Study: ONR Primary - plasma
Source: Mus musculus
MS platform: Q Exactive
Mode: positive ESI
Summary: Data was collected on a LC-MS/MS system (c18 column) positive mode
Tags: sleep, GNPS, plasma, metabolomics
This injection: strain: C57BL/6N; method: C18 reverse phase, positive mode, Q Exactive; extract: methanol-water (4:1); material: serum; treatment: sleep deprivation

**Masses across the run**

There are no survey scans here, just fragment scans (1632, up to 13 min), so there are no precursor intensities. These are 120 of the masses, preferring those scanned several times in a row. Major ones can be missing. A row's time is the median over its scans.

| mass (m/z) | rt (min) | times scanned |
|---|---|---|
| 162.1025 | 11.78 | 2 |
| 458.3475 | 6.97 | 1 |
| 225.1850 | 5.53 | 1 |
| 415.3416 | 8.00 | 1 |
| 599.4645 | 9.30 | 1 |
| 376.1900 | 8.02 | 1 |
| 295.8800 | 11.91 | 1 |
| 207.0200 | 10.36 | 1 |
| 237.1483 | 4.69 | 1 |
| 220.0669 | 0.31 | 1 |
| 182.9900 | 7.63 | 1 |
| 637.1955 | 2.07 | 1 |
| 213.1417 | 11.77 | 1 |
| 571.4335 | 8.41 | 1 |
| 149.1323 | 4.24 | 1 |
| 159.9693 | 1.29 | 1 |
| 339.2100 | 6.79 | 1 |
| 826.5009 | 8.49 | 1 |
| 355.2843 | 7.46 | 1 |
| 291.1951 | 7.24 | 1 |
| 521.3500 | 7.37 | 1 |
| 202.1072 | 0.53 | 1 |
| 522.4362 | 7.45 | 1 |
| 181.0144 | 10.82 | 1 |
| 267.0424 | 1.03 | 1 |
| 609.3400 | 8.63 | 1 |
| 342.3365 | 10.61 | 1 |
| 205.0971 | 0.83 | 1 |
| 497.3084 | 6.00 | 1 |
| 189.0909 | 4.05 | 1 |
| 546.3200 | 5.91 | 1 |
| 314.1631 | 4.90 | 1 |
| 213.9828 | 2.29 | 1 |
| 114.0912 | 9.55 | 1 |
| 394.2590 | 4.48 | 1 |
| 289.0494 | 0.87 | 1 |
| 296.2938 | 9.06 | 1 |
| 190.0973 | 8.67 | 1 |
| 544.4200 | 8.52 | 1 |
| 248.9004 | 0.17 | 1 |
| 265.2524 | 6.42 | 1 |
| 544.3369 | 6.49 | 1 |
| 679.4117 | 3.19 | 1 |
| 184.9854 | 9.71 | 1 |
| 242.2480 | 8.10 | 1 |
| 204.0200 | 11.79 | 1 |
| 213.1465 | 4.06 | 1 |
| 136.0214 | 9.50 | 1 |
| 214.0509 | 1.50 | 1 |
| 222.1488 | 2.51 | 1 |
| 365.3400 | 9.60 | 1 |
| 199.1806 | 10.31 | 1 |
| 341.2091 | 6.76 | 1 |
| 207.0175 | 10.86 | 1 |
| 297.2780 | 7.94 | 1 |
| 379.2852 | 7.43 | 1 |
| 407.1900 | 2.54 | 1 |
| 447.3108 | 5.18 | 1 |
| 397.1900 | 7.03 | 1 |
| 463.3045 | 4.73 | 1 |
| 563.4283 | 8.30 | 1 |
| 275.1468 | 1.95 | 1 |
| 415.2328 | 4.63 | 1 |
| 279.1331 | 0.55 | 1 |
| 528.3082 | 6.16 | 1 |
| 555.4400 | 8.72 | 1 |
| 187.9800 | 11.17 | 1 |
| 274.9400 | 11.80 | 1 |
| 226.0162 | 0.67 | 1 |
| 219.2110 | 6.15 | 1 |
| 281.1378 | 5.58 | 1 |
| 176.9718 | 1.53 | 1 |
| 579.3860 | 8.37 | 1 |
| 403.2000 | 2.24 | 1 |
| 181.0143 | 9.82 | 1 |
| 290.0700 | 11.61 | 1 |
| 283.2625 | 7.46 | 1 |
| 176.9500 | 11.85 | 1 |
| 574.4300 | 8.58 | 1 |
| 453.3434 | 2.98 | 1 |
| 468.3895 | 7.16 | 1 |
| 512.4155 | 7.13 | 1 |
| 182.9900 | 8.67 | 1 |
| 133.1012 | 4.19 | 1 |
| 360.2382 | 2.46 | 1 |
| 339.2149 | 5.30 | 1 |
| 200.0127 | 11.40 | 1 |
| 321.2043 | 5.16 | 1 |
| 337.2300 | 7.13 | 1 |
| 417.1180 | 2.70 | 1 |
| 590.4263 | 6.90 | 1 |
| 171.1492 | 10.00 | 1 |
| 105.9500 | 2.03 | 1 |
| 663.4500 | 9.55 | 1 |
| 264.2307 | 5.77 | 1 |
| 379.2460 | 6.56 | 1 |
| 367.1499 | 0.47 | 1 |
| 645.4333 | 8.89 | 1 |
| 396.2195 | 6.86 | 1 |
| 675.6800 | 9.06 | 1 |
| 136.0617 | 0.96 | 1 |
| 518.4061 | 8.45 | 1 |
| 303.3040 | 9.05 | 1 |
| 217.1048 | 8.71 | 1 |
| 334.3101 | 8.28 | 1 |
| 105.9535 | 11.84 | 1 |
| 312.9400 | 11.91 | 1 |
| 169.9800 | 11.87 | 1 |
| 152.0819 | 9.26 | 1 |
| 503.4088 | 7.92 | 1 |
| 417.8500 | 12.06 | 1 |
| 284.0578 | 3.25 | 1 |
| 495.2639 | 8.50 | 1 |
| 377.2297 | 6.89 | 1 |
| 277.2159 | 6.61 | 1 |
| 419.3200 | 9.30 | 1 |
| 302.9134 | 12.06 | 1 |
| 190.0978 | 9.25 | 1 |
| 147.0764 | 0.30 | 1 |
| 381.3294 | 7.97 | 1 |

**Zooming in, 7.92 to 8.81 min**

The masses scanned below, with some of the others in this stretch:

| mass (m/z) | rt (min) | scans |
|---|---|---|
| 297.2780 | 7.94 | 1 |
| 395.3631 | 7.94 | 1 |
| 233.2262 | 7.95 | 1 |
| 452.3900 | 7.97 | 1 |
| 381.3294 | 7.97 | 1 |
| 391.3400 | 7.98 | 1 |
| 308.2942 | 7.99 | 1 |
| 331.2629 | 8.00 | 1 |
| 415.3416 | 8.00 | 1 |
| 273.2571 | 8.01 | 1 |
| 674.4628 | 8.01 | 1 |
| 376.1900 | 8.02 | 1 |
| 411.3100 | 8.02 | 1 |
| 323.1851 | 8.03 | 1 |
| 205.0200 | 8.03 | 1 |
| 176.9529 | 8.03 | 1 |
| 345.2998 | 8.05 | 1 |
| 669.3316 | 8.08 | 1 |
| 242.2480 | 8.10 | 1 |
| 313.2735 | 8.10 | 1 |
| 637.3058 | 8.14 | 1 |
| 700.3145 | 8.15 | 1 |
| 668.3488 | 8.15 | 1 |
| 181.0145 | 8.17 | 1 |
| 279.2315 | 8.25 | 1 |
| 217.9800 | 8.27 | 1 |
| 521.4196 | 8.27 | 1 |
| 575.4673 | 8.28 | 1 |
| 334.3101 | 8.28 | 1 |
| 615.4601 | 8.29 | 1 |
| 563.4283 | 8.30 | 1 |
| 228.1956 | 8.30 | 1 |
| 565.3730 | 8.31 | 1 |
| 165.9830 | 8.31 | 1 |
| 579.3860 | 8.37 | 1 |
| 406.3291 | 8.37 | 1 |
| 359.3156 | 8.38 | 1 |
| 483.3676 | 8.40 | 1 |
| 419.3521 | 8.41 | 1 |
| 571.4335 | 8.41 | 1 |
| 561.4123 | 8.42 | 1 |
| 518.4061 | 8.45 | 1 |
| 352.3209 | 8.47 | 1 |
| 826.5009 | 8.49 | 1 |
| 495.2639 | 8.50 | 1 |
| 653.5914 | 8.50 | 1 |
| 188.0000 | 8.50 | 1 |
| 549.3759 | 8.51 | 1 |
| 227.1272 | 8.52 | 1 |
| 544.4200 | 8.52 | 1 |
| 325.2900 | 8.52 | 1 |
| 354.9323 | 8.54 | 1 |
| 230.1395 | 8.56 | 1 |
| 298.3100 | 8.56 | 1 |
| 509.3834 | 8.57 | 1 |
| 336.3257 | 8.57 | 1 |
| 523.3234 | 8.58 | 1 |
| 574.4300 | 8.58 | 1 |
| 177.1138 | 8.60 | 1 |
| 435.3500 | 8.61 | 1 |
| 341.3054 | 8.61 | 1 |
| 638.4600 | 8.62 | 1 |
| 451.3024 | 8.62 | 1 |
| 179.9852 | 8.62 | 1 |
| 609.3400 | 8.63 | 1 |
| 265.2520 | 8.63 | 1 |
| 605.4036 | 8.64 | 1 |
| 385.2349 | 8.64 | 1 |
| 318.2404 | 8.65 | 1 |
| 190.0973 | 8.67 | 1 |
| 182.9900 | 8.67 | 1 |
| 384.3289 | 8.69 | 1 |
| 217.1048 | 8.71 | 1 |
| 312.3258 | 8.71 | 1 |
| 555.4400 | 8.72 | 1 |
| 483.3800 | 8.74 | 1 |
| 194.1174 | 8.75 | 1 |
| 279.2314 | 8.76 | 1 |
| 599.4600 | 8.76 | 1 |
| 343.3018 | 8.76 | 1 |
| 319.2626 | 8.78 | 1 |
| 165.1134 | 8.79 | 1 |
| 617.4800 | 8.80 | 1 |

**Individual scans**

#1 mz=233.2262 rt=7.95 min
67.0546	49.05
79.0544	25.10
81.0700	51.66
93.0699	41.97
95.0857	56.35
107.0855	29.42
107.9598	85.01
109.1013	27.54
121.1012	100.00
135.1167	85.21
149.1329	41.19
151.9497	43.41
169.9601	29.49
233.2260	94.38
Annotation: Composition C17H29+; not identified further. Confidence 0.93.
Annotated peaks:
- 67.0546 C5H7+
- 79.0544 C6H7+
- 81.0700 C6H9+
- 93.0699 C7H9+
- 95.0857 C7H11+
- 107.0855 C8H11+
- 109.1013 C8H13+
- 121.1012 C9H13+
- 135.1167 C10H15+
- 149.1329 C11H17+
- 233.2260 precursor
Candidates for C17H30O [M+H-H2O]+, with the chance of each:
- C=CCCCCCC(O)C=CC=CCCCCC (in silico): 0.05
- heptadeca-3,7,9-trien-6-ol, CCC=CCC(O)C=CC=CCCCCCCC: 0.04
- something else: 0.91

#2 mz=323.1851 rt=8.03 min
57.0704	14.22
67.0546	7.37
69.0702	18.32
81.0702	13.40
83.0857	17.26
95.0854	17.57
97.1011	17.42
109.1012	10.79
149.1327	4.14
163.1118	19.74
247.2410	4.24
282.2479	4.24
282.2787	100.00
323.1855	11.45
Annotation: Ion formula probably C18H27O5+. Confidence 0.56.
Annotated peaks:
- 57.0704 C4H9+
- 67.0546 C5H7+
- 69.0702 C5H9+
- 81.0702 C6H9+
- 83.0857 C6H11+
- 95.0854 C7H11+
- 97.1011 C7H13+
- 109.1012 C8H13+
- 149.1327 C11H17+
- 163.1118 C11H15O+
- 323.1855 precursor

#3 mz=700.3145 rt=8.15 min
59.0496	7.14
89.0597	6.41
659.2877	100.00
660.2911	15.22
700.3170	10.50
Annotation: By mass alone: 89.0597 C4H9O2+, 59.0496 C3H7O+.

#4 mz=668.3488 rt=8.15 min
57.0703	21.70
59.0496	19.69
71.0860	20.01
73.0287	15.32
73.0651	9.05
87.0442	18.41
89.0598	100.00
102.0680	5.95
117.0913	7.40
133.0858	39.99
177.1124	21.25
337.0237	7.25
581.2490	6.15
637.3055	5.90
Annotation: Ion formula probably C30H54NO15+. Confidence 0.66.
Annotated peaks:
- 57.0703 C4H9+
- 59.0496 C3H7O+
- 71.0860 C5H11+
- 73.0287 C3H5O2+
- 73.0651 C4H9O+
- 87.0442 C4H7O2+
- 89.0598 C4H9O2+
- 117.0913 C6H13O2+
- 133.0858 C6H13O3+
- 177.1124 C8H17O4+
- 637.3055 C29H49O15+

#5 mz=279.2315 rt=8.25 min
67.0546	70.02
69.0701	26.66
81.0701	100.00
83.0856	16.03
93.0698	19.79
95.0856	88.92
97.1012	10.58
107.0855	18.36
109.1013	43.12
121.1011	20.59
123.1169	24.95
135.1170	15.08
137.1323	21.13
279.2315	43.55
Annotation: Composition C18H31O2+; not identified further. Confidence 1.00. Class: Fatty Acyls.
Annotated peaks:
- 67.0546 C5H7+
- 69.0701 C5H9+
- 81.0701 C6H9+
- 83.0856 C6H11+
- 93.0698 C7H9+
- 95.0856 C7H11+
- 97.1012 C7H13+
- 107.0855 C8H11+
- 109.1013 C8H13+
- 121.1011 C9H13+
- 123.1169 C9H15+
- 135.1170 C10H15+
- 137.1323 C10H17+
- 279.2315 precursor

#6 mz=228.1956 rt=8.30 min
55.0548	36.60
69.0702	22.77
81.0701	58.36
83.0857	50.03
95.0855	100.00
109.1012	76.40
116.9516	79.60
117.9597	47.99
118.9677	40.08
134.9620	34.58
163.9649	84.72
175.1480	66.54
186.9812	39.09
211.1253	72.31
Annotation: Ion formula probably C13H26NO2+.

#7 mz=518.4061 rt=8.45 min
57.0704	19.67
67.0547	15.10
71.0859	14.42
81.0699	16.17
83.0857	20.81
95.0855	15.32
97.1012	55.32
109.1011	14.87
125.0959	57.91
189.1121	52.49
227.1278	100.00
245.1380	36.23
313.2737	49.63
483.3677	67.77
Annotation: Ion formula probably C28H56NO7+.
Annotated peaks:
- 57.0704 C4H9+
- 67.0547 C5H7+
- 71.0859 C5H11+
- 81.0699 C6H9+
- 83.0857 C6H11+
- 95.0855 C7H11+
- 97.1012 C7H13+
- 109.1011 C8H13+
- 125.0959 C8H13O+
- 189.1121 C9H17O4+
- 227.1278 C12H19O4+
- 245.1380 C12H21O5+
- 313.2737 C19H37O3+
- 483.3677 C28H51O6+

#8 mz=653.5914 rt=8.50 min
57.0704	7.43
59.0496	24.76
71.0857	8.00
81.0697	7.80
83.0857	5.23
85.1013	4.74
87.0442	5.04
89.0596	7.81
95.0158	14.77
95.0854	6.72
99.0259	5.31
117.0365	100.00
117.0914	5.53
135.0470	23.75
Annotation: Ranked ion formulas (unconfirmed): C41H81O3S+ 0.14. By mass alone: 117.0914 C6H13O2+, 95.0854 C7H11+, 89.0596 C4H9O2+, 87.0442 C4H7O2+, 83.0857 C6H11+, 81.0697 C6H9+, 71.0857 C5H11+, 59.0496 C3H7O+, 57.0704 C4H9+.

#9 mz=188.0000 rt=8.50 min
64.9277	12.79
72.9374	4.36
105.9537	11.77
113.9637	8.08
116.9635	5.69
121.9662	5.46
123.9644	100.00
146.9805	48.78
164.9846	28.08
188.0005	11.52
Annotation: Likely inorganic or metal-containing ion. Confidence 0.80.

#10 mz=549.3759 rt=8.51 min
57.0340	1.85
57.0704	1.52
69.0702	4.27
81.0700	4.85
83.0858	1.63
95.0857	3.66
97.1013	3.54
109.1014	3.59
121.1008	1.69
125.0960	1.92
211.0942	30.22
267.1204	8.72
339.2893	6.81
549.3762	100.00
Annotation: Ion formula probably C30H54NaO7+.
Annotated peaks:
- 57.0340 C3H5O+
- 57.0704 C4H9+
- 69.0702 C5H9+
- 81.0700 C6H9+
- 83.0858 C6H11+
- 95.0857 C7H11+
- 97.1013 C7H13+
- 109.1014 C8H13+
- 121.1008 C9H13+
- 125.0960 C8H13O+
- 211.0942 C9H16NaO4+
- 267.1204 C12H20NaO5+
- 339.2893 C21H39O3+
- 549.3762 precursor

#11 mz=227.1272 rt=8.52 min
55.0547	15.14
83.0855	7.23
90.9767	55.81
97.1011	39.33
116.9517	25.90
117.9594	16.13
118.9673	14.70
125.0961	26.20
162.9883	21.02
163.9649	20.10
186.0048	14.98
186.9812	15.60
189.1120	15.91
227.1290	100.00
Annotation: Ion formula probably C12H19O4+. The call may need more than this one scan.

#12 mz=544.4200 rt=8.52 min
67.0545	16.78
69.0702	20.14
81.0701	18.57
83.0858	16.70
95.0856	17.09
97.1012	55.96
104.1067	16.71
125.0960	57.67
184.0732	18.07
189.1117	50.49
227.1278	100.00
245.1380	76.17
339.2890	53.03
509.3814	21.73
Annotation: Ion formula probably C30H58NO7+.
Annotated peaks:
- 67.0545 C5H7+
- 69.0702 C5H9+
- 81.0701 C6H9+
- 83.0858 C6H11+
- 95.0856 C7H11+
- 97.1012 C7H13+
- 125.0960 C8H13O+
- 189.1117 C9H17O4+
- 227.1278 C12H19O4+
- 245.1380 C12H21O5+
- 339.2890 C21H39O3+

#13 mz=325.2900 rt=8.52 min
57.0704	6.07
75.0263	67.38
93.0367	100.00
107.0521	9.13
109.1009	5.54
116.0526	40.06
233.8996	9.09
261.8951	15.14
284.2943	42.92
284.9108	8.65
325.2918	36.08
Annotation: By mass alone: 109.1009 C8H13+, 57.0704 C4H9+.

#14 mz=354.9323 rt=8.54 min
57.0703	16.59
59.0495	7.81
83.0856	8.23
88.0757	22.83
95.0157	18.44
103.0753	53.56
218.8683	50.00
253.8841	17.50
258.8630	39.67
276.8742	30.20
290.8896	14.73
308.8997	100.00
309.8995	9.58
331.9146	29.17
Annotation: Likely inorganic or metal-containing ion. Confidence 0.80.

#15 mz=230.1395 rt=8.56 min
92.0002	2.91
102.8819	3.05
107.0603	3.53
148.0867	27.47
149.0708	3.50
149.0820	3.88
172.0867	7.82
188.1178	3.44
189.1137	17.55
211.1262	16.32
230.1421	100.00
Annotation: By mass alone: 172.0867 C10H10N3+, 149.0820 C7H9N4+, 148.0867 C8H10N3+, 107.0603 C6H7N2+.

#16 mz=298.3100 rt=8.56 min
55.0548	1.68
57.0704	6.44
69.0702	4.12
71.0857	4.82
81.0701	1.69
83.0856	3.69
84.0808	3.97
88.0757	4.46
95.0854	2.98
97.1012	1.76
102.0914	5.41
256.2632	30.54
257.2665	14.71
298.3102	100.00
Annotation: Likely formula C19H39NO ([M+H]+, ion C19H40NO+). Confidence 0.86.
Annotated peaks:
- 55.0548 C4H7+
- 57.0704 C4H9+
- 69.0702 C5H9+
- 71.0857 C5H11+
- 81.0701 C6H9+
- 83.0856 C6H11+
- 84.0808 C5H10N+
- 88.0757 C4H10NO+
- 95.0854 C7H11+
- 97.1012 C7H13+
- 102.0914 C5H12NO+
- 256.2632 C16H34NO+
- 298.3102 precursor

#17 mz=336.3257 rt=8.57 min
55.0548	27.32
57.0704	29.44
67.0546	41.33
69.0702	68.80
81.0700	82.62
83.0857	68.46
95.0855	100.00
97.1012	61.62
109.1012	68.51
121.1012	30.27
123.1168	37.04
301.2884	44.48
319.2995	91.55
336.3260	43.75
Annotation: Tentatively the lipid FA 22:2 amide (C22H41NO, [M+H]+). Confidence 0.92.
Annotated peaks:
- 55.0548 C4H7+
- 57.0704 C4H9+
- 67.0546 C5H7+
- 69.0702 C5H9+
- 81.0700 C6H9+
- 83.0857 C6H11+
- 95.0855 C7H11+
- 97.1012 C7H13+
- 109.1012 C8H13+
- 121.1012 C9H13+
- 123.1168 C9H15+
- 301.2884 C22H37+
- 319.2995 C22H39O+
- 336.3260 precursor

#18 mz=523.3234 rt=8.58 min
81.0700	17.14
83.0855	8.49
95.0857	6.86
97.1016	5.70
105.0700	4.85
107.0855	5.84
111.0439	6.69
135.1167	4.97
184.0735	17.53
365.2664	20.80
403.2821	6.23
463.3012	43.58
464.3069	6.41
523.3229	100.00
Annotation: By mass alone: 135.1167 C10H15+, 111.0439 C6H7O2+, 107.0855 C8H11+, 105.0700 C8H9+, 97.1016 C7H13+, 95.0857 C7H11+, 83.0855 C6H11+, 81.0700 C6H9+.

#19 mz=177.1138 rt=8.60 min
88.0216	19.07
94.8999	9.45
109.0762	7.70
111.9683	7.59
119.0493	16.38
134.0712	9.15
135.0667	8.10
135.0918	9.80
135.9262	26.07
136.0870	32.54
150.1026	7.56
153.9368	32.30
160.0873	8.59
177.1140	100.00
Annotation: Ion formula probably C9H13N4+. This scan alone may not settle the call.

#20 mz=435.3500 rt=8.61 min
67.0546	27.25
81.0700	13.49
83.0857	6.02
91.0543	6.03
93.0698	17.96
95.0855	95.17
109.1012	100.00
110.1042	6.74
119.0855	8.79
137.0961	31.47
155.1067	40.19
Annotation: Ranked ion formulas (unconfirmed): C24H51O4S+ 0.26. By mass alone: 155.1067 C9H15O2+, 137.0961 C9H13O+, 119.0855 C9H11+, 109.1012 C8H13+, 95.0855 C7H11+, 93.0698 C7H9+, 91.0543 C7H7+, 83.0857 C6H11+, 81.0700 C6H9+, 67.0546 C5H7+.

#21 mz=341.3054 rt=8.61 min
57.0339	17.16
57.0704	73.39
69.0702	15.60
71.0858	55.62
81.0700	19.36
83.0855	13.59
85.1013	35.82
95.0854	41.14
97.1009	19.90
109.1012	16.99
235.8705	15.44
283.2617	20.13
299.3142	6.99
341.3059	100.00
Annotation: Tentatively the lipid MG 18:0 (C21H42O4, [M+H-H2O]+). Confidence 0.57.
Annotated peaks:
- 57.0339 C3H5O+
- 57.0704 C4H9+
- 69.0702 C5H9+
- 71.0858 C5H11+
- 81.0700 C6H9+
- 83.0855 C6H11+
- 85.1013 C6H13+
- 95.0854 C7H11+
- 97.1009 C7H13+
- 109.1012 C8H13+
- 341.3059 precursor

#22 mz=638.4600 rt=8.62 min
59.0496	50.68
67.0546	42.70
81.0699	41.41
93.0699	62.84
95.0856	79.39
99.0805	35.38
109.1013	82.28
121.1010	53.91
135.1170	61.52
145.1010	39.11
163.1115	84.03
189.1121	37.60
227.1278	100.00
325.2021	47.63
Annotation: Ion formula probably C36H64NO8+.
Annotated peaks:
- 59.0496 C3H7O+
- 67.0546 C5H7+
- 81.0699 C6H9+
- 93.0699 C7H9+
- 95.0856 C7H11+
- 99.0805 C6H11O+
- 109.1013 C8H13+
- 121.1010 C9H13+
- 135.1170 C10H15+
- 145.1010 C11H13+
- 163.1115 C11H15O+
- 189.1121 C9H17O4+
- 227.1278 C12H19O4+
- 325.2021 C18H29O5+

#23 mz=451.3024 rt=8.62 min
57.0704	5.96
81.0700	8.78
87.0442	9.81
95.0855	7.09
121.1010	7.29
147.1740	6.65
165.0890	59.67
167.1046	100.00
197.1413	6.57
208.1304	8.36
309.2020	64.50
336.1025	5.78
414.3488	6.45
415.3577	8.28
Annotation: Ion formula probably C24H44NaO6+. Confidence 0.71.
Annotated peaks:
- 57.0704 C4H9+
- 81.0700 C6H9+
- 87.0442 C4H7O2+
- 95.0855 C7H11+
- 121.1010 C9H13+
- 165.0890 C8H14NaO2+
- 167.1046 C8H16NaO2+

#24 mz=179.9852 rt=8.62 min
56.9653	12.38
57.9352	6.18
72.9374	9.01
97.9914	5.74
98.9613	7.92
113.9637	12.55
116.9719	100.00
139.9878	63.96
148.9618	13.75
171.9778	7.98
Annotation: Reads as iron adduct ion (FeC5H6N3O+). Confidence 0.97.

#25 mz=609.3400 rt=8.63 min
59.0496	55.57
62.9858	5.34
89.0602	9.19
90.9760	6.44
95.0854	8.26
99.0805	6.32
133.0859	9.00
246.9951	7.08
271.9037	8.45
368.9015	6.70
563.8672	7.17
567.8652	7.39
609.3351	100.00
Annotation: By mass alone: 133.0859 C6H13O3+, 99.0805 C6H11O+, 95.0854 C7H11+, 89.0602 C4H9O2+, 59.0496 C3H7O+. Often a marker: 133.0859 (polyethylene glycol unit), 89.0602 (polyethylene glycol unit); isomers are possible.

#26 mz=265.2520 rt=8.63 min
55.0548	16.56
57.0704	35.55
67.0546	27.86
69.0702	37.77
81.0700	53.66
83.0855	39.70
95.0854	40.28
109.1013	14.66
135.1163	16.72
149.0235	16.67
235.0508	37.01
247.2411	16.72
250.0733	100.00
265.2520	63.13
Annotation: Composition C18H33O+; not identified further. Confidence 1.00. Class: Fatty Acyls.
Annotated peaks:
- 55.0548 C4H7+
- 57.0704 C4H9+
- 67.0546 C5H7+
- 69.0702 C5H9+
- 81.0700 C6H9+
- 83.0855 C6H11+
- 95.0854 C7H11+
- 109.1013 C8H13+
- 135.1163 C10H15+
- 265.2520 precursor

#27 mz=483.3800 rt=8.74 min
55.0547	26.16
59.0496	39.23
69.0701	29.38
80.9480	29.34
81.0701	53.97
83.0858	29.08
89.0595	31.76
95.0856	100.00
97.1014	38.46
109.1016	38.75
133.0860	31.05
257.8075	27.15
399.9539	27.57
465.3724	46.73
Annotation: Ion formula probably C30H52NaO3+. This scan alone may not settle the call. Confidence 0.74.
Annotated peaks:
- 55.0547 C4H7+
- 59.0496 C3H7O+
- 69.0701 C5H9+
- 81.0701 C6H9+
- 83.0858 C6H11+
- 95.0856 C7H11+
- 97.1014 C7H13+
- 109.1016 C8H13+

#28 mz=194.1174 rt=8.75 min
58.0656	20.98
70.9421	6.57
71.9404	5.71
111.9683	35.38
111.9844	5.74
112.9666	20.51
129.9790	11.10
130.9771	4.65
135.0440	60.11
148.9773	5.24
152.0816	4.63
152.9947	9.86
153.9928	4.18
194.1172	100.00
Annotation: Tentatively (4-carboxyphenyl)methyl-trimethylazanium, C[N+](C)(C)Cc1ccc(C(=O)O)cc1 (C11H16NO2, [M]+).

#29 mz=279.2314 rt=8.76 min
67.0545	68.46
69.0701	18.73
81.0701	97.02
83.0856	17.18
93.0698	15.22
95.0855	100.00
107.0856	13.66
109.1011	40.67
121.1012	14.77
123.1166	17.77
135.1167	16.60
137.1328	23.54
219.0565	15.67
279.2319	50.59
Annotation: Composition C18H31O2+; not identified further. Confidence 1.00.
Annotated peaks:
- 67.0545 C5H7+
- 69.0701 C5H9+
- 81.0701 C6H9+
- 83.0856 C6H11+
- 93.0698 C7H9+
- 95.0855 C7H11+
- 107.0856 C8H11+
- 109.1011 C8H13+
- 121.1012 C9H13+
- 123.1166 C9H15+
- 135.1167 C10H15+
- 137.1328 C10H17+
- 279.2319 precursor

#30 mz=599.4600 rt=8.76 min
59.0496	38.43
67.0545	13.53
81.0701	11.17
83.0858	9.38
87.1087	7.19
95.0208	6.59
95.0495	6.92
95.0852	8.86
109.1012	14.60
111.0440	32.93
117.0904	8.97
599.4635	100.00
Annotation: By mass alone: 111.0440 C6H7O2+, 109.1012 C8H13+, 95.0852 C7H11+, 95.0495 C6H7O+, 83.0858 C6H11+, 81.0701 C6H9+, 67.0545 C5H7+, 59.0496 C3H7O+.

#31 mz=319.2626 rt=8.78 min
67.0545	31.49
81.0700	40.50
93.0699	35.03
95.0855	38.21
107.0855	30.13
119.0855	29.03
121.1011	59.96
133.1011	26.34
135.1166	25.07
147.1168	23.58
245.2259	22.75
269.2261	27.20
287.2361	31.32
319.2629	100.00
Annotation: Tentatively the lipid FA 20:3;O methyl ester (C21H36O3, [M+H-H2O]+). Confidence 0.74.
Annotated peaks:
- 67.0545 C5H7+
- 81.0700 C6H9+
- 93.0699 C7H9+
- 95.0855 C7H11+
- 107.0855 C8H11+
- 119.0855 C9H11+
- 121.1011 C9H13+
- 133.1011 C10H13+
- 135.1166 C10H15+
- 147.1168 C11H15+
- 245.2259 C18H29+
- 269.2261 C20H29+
- 287.2361 C20H31O+
- 319.2629 precursor

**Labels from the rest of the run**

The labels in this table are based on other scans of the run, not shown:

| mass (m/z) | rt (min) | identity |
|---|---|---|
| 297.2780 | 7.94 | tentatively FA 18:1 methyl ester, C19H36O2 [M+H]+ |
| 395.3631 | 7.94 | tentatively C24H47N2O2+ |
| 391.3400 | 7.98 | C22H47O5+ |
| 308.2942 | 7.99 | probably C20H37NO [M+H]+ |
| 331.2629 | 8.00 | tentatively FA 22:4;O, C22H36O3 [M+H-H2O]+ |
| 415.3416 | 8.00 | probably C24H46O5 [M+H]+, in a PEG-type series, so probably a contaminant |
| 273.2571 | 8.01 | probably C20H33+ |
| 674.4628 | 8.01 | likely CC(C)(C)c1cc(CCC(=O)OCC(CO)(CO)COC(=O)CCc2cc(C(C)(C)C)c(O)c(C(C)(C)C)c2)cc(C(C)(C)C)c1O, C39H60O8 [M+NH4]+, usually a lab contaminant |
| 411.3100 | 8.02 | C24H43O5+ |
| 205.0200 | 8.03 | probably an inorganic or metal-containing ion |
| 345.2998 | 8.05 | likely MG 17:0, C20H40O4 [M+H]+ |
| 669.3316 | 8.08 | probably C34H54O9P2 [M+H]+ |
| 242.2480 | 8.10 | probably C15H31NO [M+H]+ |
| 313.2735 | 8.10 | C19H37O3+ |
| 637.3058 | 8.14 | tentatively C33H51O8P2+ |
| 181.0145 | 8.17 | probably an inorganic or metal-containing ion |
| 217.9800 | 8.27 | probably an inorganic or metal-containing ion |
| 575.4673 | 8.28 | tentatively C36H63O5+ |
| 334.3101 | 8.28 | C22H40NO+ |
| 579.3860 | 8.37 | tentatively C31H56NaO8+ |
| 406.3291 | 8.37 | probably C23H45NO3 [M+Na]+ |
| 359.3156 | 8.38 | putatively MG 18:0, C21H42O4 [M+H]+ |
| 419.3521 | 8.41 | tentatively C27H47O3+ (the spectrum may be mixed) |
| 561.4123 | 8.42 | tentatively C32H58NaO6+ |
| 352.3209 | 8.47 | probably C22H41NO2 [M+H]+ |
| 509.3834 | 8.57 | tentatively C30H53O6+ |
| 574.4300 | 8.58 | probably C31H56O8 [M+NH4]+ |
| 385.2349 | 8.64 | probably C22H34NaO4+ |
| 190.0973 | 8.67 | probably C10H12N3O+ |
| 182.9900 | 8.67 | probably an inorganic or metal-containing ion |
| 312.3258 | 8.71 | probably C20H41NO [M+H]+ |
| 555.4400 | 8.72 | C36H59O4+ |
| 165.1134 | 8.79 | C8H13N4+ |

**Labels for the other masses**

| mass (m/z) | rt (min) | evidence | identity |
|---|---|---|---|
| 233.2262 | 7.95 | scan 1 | C17H29+ |
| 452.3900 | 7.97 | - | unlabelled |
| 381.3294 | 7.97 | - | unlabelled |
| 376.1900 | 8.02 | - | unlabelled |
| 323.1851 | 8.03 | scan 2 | tentatively C18H27O5+ |
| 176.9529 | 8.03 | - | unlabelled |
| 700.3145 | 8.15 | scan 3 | unlabelled |
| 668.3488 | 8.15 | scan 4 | tentatively C30H54NO15+ |
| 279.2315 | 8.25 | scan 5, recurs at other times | C18H31O2+ (perhaps background, or a peak's tail) |
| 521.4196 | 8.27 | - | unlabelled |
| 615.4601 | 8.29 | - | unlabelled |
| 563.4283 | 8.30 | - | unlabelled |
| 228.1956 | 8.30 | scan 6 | tentatively C13H26NO2+ |
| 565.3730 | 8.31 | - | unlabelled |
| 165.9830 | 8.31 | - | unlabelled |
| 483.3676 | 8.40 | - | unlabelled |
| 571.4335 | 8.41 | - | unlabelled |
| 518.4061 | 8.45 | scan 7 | tentatively C28H56NO7+ |
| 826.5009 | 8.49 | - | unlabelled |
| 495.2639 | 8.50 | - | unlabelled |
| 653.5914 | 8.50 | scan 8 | unlabelled |
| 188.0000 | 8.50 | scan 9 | probably an inorganic or metal-containing ion |
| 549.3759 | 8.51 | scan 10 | tentatively C30H54NaO7+ |
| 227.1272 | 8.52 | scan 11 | tentatively C12H19O4+ |
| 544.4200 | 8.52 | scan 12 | tentatively C30H58NO7+ |
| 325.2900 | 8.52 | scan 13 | unlabelled |
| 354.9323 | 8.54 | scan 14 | probably an inorganic or metal-containing ion |
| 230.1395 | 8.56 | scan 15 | unlabelled |
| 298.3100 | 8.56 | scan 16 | probably C19H39NO [M+H]+ |
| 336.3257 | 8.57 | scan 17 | tentatively FA 22:2 amide, C22H41NO [M+H]+, usually a lab contaminant |
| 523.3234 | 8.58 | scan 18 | unlabelled |
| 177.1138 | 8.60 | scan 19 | tentatively C9H13N4+ |
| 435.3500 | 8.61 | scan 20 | unlabelled |
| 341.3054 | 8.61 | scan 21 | tentatively MG 18:0, C21H42O4 [M+H-H2O]+ |
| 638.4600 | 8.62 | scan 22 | tentatively C36H64NO8+ |
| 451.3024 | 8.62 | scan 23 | tentatively C24H44NaO6+ |
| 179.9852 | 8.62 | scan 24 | probably an iron adduct ion |
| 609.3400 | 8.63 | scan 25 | unlabelled |
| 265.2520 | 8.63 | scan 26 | C18H33O+ |
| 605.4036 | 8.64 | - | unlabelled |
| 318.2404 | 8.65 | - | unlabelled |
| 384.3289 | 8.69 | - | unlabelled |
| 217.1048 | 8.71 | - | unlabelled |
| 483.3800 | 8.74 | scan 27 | tentatively C30H52NaO3+ |
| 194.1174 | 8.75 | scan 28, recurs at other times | tentatively (4-carboxyphenyl)methyl-trimethylazanium, C11H16NO2 [M]+, usually a lab contaminant (perhaps background, or a peak's tail) |
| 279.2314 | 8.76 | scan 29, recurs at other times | C18H31O2+ (perhaps background, or a peak's tail) |
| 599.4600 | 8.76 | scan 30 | unlabelled |
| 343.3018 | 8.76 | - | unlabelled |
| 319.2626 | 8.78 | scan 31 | tentatively FA 20:3;O methyl ester, C21H36O3 [M+H-H2O]+ |
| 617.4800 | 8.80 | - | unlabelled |